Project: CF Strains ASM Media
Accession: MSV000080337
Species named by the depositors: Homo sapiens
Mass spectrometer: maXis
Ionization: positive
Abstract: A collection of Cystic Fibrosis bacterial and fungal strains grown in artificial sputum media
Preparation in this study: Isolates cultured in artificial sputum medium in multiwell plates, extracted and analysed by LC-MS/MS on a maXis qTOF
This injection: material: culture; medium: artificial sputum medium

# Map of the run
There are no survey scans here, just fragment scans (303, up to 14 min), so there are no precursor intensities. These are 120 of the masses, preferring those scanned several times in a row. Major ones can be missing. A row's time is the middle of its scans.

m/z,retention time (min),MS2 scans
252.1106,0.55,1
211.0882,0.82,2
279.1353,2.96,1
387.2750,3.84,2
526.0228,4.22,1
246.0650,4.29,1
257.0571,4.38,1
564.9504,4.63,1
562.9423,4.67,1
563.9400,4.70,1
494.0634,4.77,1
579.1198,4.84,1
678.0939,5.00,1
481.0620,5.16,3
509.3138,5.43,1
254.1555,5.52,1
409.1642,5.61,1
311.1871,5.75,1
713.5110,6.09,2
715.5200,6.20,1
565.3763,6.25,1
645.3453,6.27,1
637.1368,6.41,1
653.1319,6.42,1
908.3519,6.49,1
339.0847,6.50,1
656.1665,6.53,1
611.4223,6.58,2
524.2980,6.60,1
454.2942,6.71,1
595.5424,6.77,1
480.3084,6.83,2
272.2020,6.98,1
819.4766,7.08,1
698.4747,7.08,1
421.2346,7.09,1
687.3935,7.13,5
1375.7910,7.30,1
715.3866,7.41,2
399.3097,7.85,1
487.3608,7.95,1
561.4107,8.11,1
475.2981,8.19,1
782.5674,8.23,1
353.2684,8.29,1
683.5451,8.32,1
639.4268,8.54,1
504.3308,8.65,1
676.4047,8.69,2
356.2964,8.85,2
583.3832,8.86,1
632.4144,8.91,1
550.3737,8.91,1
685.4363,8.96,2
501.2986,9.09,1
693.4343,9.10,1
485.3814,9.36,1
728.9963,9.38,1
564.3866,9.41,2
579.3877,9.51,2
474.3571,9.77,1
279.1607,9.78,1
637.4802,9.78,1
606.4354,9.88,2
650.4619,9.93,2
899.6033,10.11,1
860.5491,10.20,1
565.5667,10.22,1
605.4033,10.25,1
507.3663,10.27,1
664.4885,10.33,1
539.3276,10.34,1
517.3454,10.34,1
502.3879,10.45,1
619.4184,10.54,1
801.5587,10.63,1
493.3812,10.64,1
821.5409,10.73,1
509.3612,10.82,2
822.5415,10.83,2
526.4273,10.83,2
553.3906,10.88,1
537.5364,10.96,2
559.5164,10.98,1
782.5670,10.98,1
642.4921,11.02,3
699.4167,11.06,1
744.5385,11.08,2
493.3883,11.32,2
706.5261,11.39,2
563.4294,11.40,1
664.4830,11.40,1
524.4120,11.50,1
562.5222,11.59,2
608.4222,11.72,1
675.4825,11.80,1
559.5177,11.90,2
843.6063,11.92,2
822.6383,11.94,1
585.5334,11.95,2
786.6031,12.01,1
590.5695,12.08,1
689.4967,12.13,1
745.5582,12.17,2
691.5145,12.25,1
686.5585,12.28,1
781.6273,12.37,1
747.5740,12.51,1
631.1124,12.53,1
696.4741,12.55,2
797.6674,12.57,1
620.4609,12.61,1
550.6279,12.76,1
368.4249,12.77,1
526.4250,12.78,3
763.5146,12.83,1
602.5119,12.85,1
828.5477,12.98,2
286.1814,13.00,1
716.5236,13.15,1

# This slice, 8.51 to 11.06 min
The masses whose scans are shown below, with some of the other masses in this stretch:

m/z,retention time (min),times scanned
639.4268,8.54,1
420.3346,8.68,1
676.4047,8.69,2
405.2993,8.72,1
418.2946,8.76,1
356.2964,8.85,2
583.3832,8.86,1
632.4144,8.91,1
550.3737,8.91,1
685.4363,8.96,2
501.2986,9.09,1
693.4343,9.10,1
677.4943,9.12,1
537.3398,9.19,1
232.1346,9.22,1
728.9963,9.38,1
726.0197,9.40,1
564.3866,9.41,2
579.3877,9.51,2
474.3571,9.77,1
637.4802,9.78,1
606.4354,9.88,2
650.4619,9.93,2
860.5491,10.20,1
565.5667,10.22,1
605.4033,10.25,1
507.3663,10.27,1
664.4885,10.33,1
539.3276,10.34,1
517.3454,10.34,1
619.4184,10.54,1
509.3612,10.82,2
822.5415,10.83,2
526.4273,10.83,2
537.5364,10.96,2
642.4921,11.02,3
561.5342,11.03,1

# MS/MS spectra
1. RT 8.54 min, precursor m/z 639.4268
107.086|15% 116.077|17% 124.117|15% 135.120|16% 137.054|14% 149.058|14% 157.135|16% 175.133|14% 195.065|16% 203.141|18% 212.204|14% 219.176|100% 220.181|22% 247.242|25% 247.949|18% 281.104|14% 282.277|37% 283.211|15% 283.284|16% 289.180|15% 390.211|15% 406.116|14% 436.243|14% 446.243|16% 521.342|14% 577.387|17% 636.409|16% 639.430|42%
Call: Tentative composition C39H59O7+. Another ion of the same compound would help confirm this.

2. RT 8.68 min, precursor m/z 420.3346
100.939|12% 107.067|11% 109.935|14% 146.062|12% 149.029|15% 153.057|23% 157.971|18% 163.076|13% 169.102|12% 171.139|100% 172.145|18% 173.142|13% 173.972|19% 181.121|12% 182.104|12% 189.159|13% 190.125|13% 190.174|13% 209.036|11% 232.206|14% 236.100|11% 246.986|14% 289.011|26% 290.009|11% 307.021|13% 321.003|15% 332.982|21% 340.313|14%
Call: Low-mass fragments fit 171.139 C10H19O2+, 169.102 C13H13+. Formula: undetermined. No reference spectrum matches.

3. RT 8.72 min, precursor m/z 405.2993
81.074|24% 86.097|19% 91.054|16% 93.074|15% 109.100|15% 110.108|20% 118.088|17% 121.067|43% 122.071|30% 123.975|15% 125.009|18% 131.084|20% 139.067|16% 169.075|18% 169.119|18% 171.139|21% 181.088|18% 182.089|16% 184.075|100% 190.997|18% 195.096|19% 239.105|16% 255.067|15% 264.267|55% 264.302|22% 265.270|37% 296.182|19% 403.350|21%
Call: Low-mass fragments fit 91.054 C7H7+, 86.097 C5H12N+. Often a marker: 91.054 (benzyl or tropylium); isomers are possible. Formula: undetermined. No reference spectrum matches.

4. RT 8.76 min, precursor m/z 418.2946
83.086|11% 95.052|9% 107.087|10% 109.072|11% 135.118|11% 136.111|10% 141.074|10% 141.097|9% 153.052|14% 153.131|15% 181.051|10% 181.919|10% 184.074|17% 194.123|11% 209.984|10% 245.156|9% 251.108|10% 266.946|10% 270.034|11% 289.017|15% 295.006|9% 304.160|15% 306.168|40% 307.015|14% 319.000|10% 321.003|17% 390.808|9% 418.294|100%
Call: Low-mass fragments fit 135.118 C10H15+, 107.087 C8H11+, 83.086 C6H11+. Formula: undetermined. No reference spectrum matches.

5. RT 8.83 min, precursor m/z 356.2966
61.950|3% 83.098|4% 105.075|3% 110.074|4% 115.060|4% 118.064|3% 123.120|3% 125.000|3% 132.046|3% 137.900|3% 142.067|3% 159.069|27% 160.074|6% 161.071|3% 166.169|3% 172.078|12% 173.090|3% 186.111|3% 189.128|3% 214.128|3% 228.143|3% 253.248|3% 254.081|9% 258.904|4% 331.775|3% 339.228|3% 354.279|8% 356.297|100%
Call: Tentative composition C24H38NO+. A better scan would help confirm this.

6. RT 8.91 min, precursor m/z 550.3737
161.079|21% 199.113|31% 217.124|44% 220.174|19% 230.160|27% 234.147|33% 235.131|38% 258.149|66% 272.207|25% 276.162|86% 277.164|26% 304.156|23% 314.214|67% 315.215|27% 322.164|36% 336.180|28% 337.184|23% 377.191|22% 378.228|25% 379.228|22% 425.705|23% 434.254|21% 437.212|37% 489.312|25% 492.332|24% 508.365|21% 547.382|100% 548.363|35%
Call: Losses from the precursor: C2H2O to 508.365. Formula: undetermined. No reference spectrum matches.

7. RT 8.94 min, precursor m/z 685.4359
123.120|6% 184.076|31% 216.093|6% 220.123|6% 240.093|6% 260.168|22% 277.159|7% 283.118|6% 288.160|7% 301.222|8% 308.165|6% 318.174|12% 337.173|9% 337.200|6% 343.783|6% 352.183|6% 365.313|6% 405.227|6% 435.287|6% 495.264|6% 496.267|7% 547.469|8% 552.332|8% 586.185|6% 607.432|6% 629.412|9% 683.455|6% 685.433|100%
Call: Formula: undetermined. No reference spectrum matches.

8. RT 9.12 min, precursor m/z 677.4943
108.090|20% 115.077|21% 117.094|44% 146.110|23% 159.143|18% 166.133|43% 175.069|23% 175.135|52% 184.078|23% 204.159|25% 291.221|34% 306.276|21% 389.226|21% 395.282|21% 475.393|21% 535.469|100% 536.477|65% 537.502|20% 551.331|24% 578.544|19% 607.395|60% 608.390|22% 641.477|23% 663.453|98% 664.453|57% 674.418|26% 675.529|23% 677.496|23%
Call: Losses from the precursor: 2 H2O to 641.477, C2H8NO4P to 536.477. Formula: undetermined. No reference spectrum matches.

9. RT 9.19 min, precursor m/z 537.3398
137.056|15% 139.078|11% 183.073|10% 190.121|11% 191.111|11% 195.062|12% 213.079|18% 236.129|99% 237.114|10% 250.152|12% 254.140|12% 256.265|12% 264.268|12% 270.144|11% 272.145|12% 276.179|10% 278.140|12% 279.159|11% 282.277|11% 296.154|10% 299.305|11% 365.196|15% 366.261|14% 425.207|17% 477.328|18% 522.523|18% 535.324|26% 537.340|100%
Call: Tentative composition C28H50NaO8+. The call may need more than this one scan. Much of the strong signal is not assigned to this ion.

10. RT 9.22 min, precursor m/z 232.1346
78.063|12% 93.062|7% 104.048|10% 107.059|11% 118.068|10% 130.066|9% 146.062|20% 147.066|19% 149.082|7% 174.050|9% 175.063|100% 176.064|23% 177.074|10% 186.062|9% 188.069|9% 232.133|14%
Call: Low-mass fragments fit 130.066 C9H8N+. Formula candidates: C14H18NO2+ 0.27. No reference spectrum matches.

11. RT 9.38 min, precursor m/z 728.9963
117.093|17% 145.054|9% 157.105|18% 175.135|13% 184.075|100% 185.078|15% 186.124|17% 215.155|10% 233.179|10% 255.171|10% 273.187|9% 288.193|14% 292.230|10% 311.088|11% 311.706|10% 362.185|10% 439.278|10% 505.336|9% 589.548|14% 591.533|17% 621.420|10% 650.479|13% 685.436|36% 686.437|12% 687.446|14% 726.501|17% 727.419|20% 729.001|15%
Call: Formula: undetermined. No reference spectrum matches.

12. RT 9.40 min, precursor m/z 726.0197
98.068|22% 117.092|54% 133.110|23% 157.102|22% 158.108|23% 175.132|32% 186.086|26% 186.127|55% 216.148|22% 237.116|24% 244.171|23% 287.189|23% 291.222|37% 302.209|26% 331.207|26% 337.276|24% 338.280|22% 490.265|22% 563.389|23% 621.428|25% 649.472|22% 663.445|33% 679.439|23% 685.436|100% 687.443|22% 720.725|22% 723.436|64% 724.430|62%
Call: Low-mass fragments fit 157.102 C12H13+. Formula: undetermined. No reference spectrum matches.

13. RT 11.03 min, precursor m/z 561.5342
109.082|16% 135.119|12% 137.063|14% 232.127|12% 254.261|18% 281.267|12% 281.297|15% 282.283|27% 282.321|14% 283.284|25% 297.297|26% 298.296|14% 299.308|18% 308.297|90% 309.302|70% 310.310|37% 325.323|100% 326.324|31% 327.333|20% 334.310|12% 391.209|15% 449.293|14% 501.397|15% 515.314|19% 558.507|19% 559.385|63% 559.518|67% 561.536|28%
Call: Formula candidates: C36H69N2O2+ 0.35. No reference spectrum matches.

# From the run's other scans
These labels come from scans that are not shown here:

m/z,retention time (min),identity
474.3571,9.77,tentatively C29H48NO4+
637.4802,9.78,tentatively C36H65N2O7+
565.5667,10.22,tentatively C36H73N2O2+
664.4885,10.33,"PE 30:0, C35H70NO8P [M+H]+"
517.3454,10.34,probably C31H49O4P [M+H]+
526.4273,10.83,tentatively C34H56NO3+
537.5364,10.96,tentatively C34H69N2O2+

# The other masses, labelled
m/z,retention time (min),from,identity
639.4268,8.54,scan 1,tentatively C39H59O7+
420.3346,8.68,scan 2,unknown
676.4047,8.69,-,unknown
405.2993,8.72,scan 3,unknown
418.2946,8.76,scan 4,unknown
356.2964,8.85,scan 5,tentatively C24H38NO+
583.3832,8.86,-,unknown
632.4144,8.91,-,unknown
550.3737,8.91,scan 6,unknown
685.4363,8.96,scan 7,unknown
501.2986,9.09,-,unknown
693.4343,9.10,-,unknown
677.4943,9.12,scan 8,unknown
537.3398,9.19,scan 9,tentatively C28H50NaO8+ (the spectrum may be mixed)
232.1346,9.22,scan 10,unknown
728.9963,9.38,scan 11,unknown
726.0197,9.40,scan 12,unknown
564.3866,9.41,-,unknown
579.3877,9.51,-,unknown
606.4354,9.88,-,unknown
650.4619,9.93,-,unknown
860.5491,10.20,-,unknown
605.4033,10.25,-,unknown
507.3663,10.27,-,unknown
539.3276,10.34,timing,probably [M+Na]+ of the molecule that gives 517.3454 (C31H49O4P)
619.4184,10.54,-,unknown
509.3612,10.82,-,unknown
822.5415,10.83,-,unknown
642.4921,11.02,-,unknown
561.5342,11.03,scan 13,unknown

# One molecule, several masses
- At 10.34 min, 2 masses probably come from one molecule, C31H49O4P: 517.3454 [M+H]+ and 539.3276 [M+Na]+.